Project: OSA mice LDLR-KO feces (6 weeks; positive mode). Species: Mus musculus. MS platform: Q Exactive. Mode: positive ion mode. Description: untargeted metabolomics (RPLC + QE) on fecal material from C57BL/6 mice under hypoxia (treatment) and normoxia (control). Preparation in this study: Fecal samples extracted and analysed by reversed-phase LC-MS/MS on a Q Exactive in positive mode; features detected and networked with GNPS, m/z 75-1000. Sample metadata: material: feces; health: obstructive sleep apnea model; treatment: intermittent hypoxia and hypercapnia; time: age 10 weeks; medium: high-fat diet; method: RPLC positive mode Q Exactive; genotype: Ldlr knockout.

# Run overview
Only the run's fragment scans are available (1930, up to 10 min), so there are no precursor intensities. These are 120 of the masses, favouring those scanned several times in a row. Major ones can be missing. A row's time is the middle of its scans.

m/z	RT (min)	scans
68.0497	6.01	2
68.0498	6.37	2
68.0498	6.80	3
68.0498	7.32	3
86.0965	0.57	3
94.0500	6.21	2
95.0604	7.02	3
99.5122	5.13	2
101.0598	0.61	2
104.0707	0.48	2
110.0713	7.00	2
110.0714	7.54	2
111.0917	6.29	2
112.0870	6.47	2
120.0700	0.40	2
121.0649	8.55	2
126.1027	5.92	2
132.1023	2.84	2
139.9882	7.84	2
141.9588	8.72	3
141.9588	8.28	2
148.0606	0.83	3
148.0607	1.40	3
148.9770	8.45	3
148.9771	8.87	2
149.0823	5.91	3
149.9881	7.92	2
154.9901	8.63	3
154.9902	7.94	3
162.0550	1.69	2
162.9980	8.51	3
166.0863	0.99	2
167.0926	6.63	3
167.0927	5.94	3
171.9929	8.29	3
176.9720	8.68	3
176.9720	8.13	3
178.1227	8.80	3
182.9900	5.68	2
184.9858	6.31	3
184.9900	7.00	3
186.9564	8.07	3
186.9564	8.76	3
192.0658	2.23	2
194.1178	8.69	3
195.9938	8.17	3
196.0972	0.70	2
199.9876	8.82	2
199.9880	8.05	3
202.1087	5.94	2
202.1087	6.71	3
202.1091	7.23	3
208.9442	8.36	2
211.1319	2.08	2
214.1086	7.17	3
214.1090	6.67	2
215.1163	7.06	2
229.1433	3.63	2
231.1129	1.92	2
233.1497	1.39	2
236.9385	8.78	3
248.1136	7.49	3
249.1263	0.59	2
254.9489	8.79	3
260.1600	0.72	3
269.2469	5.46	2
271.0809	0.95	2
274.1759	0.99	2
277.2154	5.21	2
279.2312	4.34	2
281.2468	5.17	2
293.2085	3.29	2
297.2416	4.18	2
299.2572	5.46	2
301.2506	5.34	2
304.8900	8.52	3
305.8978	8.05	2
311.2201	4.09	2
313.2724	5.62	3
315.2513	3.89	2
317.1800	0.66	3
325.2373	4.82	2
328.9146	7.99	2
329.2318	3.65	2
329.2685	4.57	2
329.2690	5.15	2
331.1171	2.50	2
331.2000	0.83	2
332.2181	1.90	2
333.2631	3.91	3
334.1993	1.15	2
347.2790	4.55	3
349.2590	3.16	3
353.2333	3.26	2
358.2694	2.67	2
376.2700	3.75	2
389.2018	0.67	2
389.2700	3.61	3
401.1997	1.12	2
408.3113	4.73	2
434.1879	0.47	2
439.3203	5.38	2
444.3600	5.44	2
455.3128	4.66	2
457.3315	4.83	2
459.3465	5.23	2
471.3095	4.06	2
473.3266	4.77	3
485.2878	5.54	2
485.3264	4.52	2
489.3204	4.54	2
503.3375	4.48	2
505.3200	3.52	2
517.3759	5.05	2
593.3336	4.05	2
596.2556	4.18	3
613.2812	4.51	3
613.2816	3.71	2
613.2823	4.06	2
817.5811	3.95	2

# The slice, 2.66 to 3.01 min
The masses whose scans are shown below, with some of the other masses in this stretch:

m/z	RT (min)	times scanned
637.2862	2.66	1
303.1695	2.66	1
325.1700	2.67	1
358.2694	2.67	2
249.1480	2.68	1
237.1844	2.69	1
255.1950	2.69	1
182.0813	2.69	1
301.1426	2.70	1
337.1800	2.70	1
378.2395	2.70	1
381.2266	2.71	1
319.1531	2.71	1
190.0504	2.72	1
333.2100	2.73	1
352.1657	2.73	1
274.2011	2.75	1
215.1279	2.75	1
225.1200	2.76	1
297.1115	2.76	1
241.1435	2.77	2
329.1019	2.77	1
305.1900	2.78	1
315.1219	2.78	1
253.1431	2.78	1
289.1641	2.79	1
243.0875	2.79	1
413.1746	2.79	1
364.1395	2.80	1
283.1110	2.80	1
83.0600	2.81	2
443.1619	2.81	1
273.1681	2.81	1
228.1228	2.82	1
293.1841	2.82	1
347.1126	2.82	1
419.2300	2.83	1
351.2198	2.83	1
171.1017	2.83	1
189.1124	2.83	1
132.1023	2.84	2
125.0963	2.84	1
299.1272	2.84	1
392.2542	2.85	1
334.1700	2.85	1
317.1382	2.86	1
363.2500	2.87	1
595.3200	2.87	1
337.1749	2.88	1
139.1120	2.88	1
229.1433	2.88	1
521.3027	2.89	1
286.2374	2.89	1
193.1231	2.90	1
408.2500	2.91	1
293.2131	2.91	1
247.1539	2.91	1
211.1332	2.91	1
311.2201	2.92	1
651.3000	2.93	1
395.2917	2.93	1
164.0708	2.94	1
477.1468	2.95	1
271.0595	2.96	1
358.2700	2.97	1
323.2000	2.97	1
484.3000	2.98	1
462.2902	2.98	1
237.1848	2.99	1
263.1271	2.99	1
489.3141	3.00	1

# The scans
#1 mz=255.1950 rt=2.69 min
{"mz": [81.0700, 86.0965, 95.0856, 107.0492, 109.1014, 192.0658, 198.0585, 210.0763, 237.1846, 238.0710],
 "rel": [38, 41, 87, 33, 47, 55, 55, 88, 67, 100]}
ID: Mass differences fit H2O to 237.1846. Fragments with one fitting formula: 109.1014 C8H13+, 95.0856 C7H11+, 81.0700 C6H9+.

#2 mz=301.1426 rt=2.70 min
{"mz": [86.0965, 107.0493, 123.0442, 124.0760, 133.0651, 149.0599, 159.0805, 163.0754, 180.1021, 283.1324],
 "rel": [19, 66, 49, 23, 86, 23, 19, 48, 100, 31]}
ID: Mass differences fit H2O to 283.1324. Fragments with one fitting formula: 86.0965 C5H12N+. Possible markers: 86.0965 (leucine or isoleucine immonium).

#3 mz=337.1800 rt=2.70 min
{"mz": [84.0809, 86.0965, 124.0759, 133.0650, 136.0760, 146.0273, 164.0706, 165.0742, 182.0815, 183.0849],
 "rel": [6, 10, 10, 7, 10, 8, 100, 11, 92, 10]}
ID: Fragments with one fitting formula: 86.0965 C5H12N+, 84.0809 C5H10N+. Candidate ion formulas, none certain: C14H29N2O5S+ 0.09.

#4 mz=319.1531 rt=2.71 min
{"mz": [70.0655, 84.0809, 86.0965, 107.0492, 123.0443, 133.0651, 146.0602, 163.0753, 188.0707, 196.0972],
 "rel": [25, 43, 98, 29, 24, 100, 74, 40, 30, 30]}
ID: Fragments with one fitting formula: 86.0965 C5H12N+, 84.0809 C5H10N+, 70.0655 C4H8N+. Possible markers: 86.0965 (leucine or isoleucine immonium), 84.0809 (lysine or pipecolate immonium), 70.0655 (proline immonium).

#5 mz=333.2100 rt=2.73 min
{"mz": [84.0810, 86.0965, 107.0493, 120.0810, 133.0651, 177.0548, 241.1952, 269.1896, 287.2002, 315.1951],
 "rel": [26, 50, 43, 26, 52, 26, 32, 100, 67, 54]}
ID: Fragments with one fitting formula: 120.0810 C8H10N+, 86.0965 C5H12N+, 84.0810 C5H10N+. Possible markers: 120.0810 (phenylalanine immonium), 86.0965 (leucine or isoleucine immonium), 84.0810 (lysine or pipecolate immonium).

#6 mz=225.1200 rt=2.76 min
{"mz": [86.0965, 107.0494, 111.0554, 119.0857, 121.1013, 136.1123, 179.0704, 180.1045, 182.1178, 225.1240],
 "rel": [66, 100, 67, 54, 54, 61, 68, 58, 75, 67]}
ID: Fragments with one fitting formula: 86.0965 C5H12N+. Possible markers: 86.0965 (leucine or isoleucine immonium).

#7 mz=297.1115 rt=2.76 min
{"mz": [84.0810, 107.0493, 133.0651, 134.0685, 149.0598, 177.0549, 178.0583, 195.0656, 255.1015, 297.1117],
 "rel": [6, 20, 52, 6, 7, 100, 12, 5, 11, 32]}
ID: Mass differences fit C2H2O to 255.1015. Fragments with one fitting formula: 84.0810 C5H10N+.

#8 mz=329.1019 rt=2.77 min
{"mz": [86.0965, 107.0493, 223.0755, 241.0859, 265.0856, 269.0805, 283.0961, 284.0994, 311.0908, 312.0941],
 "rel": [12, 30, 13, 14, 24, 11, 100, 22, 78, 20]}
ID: Mass differences fit H2O to 311.0908, CH2O2 to 283.0961, C2H4O2 to 269.0805, CH2O2 + H2O to 265.0856. Fragments with one fitting formula: 86.0965 C5H12N+.

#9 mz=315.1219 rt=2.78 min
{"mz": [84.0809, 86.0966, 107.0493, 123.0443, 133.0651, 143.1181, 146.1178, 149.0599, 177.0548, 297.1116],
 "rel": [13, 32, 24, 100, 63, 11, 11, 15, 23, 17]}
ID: Mass differences fit H2O to 297.1116. Fragments with one fitting formula: 86.0966 C5H12N+, 84.0809 C5H10N+. Possible markers: 86.0966 (leucine or isoleucine immonium).

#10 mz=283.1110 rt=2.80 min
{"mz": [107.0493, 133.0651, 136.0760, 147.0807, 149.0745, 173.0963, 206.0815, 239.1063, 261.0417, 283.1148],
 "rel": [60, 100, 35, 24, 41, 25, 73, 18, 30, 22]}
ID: Likely formula C13H18N2O3S ([M+H]+, ion C13H19N2O3S+). Estimated probability 0.88. Class: Carboxylic acids and derivatives.
Candidates for C13H18N2O3S [M+H]+, with the chance of each:
0.15 O=C(CCNC(=O)Cc1ccc(O)cc1)NCCS (in silico)
0.85 none of these

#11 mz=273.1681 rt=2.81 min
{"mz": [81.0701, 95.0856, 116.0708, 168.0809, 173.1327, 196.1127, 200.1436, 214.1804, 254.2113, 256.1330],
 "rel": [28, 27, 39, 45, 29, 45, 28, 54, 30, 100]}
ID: Fragments with one fitting formula: 173.1327 C13H17+, 95.0856 C7H11+, 81.0701 C6H9+.

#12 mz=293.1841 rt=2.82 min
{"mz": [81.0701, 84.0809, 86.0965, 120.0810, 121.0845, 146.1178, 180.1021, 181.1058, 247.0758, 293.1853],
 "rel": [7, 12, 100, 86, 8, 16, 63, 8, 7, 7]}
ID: Tentatively COC(=O)C(Cc1ccccc1)NC(=O)C(N)CC(C)C or a related isomer (C16H24N2O3, [M+H]+). Estimated probability 0.66. Class: Carboxylic acids and derivatives.

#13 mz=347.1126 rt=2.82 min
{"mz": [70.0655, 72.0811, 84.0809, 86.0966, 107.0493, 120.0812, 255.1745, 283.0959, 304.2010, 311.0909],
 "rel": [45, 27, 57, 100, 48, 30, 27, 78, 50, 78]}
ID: Likely metal adduct ion. Estimated probability 0.51.

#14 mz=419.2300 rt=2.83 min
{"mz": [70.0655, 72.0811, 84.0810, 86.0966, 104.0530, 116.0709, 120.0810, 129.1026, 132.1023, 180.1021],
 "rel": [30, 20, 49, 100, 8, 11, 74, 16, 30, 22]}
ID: Fragments with one fitting formula: 120.0810 C8H10N+, 86.0966 C5H12N+, 84.0810 C5H10N+, 72.0811 C4H10N+, 70.0655 C4H8N+. Possible markers: 120.0810 (phenylalanine immonium), 86.0966 (leucine or isoleucine immonium), 84.0810 (lysine or pipecolate immonium).

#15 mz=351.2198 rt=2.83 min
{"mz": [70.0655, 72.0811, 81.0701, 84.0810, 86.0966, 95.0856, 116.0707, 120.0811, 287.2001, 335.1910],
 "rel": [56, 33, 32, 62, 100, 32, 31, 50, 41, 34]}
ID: Fragments with one fitting formula: 120.0811 C8H10N+, 86.0966 C5H12N+, 84.0810 C5H10N+, 72.0811 C4H10N+, 70.0655 C4H8N+. Possible markers: 120.0811 (phenylalanine immonium), 86.0966 (leucine or isoleucine immonium), 84.0810 (lysine or pipecolate immonium).

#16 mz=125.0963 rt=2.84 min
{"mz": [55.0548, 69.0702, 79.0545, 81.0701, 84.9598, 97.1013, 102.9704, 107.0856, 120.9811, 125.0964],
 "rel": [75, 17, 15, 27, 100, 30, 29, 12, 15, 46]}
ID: Mass differences fit H2O to 107.0856, CO to 97.1013, C2H6O to 79.0545. Likely formula C8H12O ([M+H]+, ion C8H13O+). Estimated probability 0.74.

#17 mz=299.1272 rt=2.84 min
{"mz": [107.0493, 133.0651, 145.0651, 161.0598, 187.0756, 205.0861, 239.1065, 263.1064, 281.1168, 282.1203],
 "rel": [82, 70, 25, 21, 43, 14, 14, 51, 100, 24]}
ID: Mass differences fit H2O to 281.1168, 2 H2O to 263.1064, C2H4O2 to 239.1065. Candidate ion formulas, none certain: C13H20ClN4O2+ 0.09.

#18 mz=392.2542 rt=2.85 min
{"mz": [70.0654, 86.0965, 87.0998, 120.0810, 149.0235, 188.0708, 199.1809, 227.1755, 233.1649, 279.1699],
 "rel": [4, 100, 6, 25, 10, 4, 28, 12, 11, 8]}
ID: Likely formula C21H33N3O4 ([M+H]+, ion C21H34N3O4+). Estimated probability 0.97. Class: Polypeptides.
Candidates for C21H33N3O4 [M+H]+, with the chance of each:
0.14 Leu-Leu-Phe, CC(C)CC(N)C(=O)NC(CC(C)C)C(=O)NC(Cc1ccccc1)C(=O)O
0.05 Ile-Leu-Phe, CCC(C)C(N)C(=O)NC(CC(C)C)C(=O)NC(Cc1ccccc1)C(=O)O
0.04 Ile-Ile-Phe, CCC(C)C(N)C(=O)NC(C(=O)NC(Cc1ccccc1)C(=O)O)C(C)CC
0.03 Leu-Ile-Phe, CCC(C)C(NC(=O)C(N)CC(C)C)C(=O)NC(Cc1ccccc1)C(=O)O
0.74 none of these

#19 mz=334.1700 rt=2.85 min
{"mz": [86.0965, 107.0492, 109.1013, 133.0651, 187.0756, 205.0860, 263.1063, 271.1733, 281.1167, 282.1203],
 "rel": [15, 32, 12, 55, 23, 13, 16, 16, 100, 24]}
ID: Tentative composition C15H28NO5S+. This scan alone may not settle the call. Estimated probability 0.72.

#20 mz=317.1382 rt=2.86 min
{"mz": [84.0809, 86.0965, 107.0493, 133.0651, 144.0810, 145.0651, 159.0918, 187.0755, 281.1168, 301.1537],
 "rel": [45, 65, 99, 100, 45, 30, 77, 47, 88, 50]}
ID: Mass differences fit 2 H2O to 281.1168. Fragments with one fitting formula: 144.0810 C10H10N+, 86.0965 C5H12N+, 84.0809 C5H10N+. Possible markers: 86.0965 (leucine or isoleucine immonium), 84.0809 (lysine or pipecolate immonium).

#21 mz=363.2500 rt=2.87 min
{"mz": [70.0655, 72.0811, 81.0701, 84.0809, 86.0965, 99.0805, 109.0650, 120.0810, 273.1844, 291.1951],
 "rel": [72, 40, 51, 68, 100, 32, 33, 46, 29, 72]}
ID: Fragments with one fitting formula: 120.0810 C8H10N+, 86.0965 C5H12N+, 84.0809 C5H10N+, 81.0701 C6H9+, 70.0655 C4H8N+. Possible markers: 120.0810 (phenylalanine immonium), 86.0965 (leucine or isoleucine immonium), 84.0809 (lysine or pipecolate immonium).

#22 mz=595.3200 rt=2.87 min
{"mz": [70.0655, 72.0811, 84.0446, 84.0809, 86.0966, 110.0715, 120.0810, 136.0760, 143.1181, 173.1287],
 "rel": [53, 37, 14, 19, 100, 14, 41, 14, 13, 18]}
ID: Fragments with one fitting formula: 120.0810 C8H10N+, 86.0966 C5H12N+, 84.0809 C5H10N+, 72.0811 C4H10N+, 70.0655 C4H8N+. Possible markers: 120.0810 (phenylalanine immonium), 86.0966 (leucine or isoleucine immonium), 84.0809 (lysine or pipecolate immonium).

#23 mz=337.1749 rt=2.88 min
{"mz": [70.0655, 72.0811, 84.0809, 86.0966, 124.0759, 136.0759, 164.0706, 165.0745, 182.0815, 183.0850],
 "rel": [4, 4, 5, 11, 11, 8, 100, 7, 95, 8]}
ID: Tentative composition C17H25N2O5+. Another ion of the same compound would help confirm this. Estimated probability 0.73.

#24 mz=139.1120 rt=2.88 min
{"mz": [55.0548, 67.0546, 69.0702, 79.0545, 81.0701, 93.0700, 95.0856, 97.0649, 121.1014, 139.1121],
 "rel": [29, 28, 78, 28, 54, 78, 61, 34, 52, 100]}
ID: Ion formula C9H15O+; adduct and structure open. Estimated probability 1.00.

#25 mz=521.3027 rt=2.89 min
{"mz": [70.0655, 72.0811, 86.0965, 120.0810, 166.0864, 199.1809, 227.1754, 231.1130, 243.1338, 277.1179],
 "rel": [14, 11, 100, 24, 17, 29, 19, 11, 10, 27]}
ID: Fragments with one fitting formula: 120.0810 C8H10N+, 86.0965 C5H12N+, 72.0811 C4H10N+, 70.0655 C4H8N+. Possible markers: 120.0810 (phenylalanine immonium), 86.0965 (leucine or isoleucine immonium).

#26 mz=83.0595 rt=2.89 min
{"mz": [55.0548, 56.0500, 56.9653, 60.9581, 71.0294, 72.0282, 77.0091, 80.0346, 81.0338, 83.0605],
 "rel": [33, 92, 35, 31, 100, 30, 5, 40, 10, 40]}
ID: Likely formula C4H6N2 ([M+H]+, ion C4H7N2+). Some main peaks are unassigned, so the spectrum may be mixed.

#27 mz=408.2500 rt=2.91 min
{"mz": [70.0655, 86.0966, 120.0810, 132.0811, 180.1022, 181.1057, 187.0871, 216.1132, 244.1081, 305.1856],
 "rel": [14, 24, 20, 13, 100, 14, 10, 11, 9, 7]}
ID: Fragments with one fitting formula: 132.0811 C9H10N+, 120.0810 C8H10N+, 86.0966 C5H12N+, 70.0655 C4H8N+. Possible markers: 120.0810 (phenylalanine immonium), 86.0966 (leucine or isoleucine immonium). Candidate ion formulas, none certain: C21H34N3O5+ 0.17.

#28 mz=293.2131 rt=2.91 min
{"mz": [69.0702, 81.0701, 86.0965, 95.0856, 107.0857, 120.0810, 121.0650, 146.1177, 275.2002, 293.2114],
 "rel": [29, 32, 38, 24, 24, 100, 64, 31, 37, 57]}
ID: Fragments with one fitting formula: 107.0857 C8H11+, 95.0856 C7H11+, 86.0965 C5H12N+, 81.0701 C6H9+, 69.0702 C5H9+. Possible markers: 86.0965 (leucine or isoleucine immonium).

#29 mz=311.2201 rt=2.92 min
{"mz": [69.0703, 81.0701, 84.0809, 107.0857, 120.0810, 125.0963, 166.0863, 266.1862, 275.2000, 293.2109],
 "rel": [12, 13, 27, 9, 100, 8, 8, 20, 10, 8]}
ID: Mass differences fit 2 H2O to 275.2000. Fragments with one fitting formula: 120.0810 C8H10N+, 107.0857 C8H11+, 84.0809 C5H10N+, 81.0701 C6H9+, 69.0703 C5H9+. Possible markers: 120.0810 (phenylalanine immonium), 84.0809 (lysine or pipecolate immonium).

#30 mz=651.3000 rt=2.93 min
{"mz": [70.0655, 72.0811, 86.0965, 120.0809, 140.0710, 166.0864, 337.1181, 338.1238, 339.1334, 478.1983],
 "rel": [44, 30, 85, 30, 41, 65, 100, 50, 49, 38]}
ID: Likely formula C34H42N4O9 ([M+H]+, ion C34H43N4O9+). Estimated probability 0.85.

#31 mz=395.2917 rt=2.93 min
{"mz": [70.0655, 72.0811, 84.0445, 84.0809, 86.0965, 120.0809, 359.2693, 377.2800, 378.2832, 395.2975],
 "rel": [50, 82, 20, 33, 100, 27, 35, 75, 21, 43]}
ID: Mass differences fit H2O to 377.2800, 2 H2O to 359.2693. Likely formula C22H38N2O4 ([M+H]+, ion C22H39N2O4+). Estimated probability 0.90.

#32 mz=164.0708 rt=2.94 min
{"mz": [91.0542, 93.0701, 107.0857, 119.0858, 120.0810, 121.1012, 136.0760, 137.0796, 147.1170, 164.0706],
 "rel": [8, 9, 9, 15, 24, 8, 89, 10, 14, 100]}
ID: Mass differences fit CO to 136.0760, CO2 to 120.0810. Tentative composition C9H10NO2+. Estimated probability 0.74.

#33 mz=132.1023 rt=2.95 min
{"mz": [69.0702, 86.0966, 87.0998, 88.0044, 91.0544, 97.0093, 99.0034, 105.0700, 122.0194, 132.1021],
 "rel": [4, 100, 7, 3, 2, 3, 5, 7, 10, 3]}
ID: Likely formula C6H13NO2 ([M+H]+, ion C6H14NO2+). Estimated probability 0.98. Class: Carboxylic acids and derivatives.
Candidates for C6H13NO2 [M+H]+, with the chance of each:
0.15 Leucine, CC(C)CC(N)C(=O)O
0.04 Isoleucine, CCC(C)C(N)C(=O)O
0.04 Norleucine, CCCCC(N)C(=O)O
0.77 none of these

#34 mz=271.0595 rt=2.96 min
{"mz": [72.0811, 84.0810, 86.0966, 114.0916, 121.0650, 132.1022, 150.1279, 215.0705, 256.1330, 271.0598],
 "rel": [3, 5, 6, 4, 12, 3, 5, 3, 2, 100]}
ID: Fragments with one fitting formula: 86.0966 C5H12N+, 84.0810 C5H10N+, 72.0811 C4H10N+. Possible markers: 86.0966 (leucine or isoleucine immonium), 84.0810 (lysine or pipecolate immonium).

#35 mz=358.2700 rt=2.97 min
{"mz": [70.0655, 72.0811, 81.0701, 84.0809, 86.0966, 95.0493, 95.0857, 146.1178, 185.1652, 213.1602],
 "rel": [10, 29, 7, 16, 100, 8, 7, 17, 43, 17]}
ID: Likely formula C18H35N3O4 ([M+H]+, ion C18H36N3O4+). Estimated probability 0.92.

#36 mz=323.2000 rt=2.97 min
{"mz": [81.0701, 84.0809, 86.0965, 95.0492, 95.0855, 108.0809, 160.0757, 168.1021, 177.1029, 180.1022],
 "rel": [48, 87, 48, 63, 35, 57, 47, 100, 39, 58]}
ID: Fragments with one fitting formula: 108.0809 C7H10N+, 95.0855 C7H11+, 86.0965 C5H12N+, 84.0809 C5H10N+, 81.0701 C6H9+. Possible markers: 86.0965 (leucine or isoleucine immonium), 84.0809 (lysine or pipecolate immonium).

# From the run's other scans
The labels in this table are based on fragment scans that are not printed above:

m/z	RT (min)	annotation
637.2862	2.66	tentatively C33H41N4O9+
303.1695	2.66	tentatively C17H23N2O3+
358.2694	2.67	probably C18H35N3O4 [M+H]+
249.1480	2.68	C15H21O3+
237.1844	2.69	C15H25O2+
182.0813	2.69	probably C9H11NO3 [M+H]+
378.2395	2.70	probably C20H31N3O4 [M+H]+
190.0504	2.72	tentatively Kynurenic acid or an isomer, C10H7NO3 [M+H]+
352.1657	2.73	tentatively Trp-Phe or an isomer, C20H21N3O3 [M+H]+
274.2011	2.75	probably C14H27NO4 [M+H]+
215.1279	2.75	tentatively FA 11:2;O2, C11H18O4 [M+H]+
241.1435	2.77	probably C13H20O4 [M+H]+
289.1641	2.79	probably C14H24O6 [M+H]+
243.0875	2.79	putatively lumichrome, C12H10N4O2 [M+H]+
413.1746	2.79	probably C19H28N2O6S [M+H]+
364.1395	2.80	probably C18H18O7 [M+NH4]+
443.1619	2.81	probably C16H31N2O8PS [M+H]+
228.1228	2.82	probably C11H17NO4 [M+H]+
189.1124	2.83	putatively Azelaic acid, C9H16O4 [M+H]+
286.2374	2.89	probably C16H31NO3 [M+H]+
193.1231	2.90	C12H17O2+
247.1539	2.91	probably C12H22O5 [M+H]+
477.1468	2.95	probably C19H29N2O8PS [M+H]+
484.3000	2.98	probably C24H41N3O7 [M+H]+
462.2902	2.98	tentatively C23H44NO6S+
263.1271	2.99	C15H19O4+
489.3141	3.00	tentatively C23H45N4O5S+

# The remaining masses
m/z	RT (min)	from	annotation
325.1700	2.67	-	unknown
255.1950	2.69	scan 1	unknown
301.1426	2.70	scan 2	unknown
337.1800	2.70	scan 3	unknown
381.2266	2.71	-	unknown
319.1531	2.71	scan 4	unknown
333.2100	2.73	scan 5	unknown
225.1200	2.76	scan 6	unknown
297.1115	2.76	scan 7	unknown
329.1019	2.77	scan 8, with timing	probably [M+H-H2O]+ of the molecule that gives 364.1395 (C18H18O7)
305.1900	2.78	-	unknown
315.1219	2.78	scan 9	unknown
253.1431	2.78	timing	probably [M+H-2H2O]+ of the molecule that gives 289.1641 (C14H24O6)
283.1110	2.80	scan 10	probably C13H18N2O3S [M+H]+
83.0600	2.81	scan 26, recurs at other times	probably C4H6N2 [M+H]+ (the spectrum may be mixed) (perhaps background, or a peak's tail)
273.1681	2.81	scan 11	unknown
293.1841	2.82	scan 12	tentatively COC(=O)C(Cc1ccccc1)NC(=O)C(N)CC(C)C or an isomer, C16H24N2O3 [M+H]+
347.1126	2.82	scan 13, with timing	probably [M+H]+ of the molecule that gives 364.1395 (C18H18O7)
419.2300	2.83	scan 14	unknown
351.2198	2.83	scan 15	unknown
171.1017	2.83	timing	probably [M+H-H2O]+ of the molecule that gives 189.1124 (putatively Azelaic acid)
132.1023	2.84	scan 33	probably C6H13NO2 [M+H]+
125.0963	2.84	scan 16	probably C8H12O [M+H]+
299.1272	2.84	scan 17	unknown
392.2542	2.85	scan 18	probably C21H33N3O4 [M+H]+
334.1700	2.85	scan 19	tentatively C15H28NO5S+
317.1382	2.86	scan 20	unknown
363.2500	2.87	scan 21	unknown
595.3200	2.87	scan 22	unknown
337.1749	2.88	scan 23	tentatively C17H25N2O5+
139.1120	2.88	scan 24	C9H15O+
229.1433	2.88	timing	probably [M+H-H2O]+ of the molecule that gives 247.1539 (C12H22O5)
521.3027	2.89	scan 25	unknown
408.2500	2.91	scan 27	unknown
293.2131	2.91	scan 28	unknown
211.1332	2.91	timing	probably [M+H-2H2O]+ of the molecule that gives 247.1539 (C12H22O5)
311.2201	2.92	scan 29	unknown
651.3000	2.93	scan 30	probably C34H42N4O9 [M+H]+
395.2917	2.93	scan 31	probably C22H38N2O4 [M+H]+
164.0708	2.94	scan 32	tentatively C9H10NO2+
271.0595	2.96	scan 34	unknown
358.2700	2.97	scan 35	probably C18H35N3O4 [M+H]+
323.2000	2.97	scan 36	unknown
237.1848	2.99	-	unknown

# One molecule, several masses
- At 2.79 min, 2 masses probably come from one molecule, C14H24O6: 289.1641 [M+H]+ and 253.1431 [M+H-2H2O]+.
- At 2.80 min, 3 masses probably come from one molecule, C18H18O7: 364.1395 [M+NH4]+, 347.1126 [M+H]+ and 329.1019 [M+H-H2O]+.
- At 2.83 min, 2 masses probably come from one molecule, putatively Azelaic acid (C9H16O4): 189.1124 [M+H]+ and 171.1017 [M+H-H2O]+.
- At 2.91 min, 3 masses probably come from one molecule, C12H22O5: 247.1539 [M+H]+, 229.1433 [M+H-H2O]+ and 211.1332 [M+H-2H2O]+.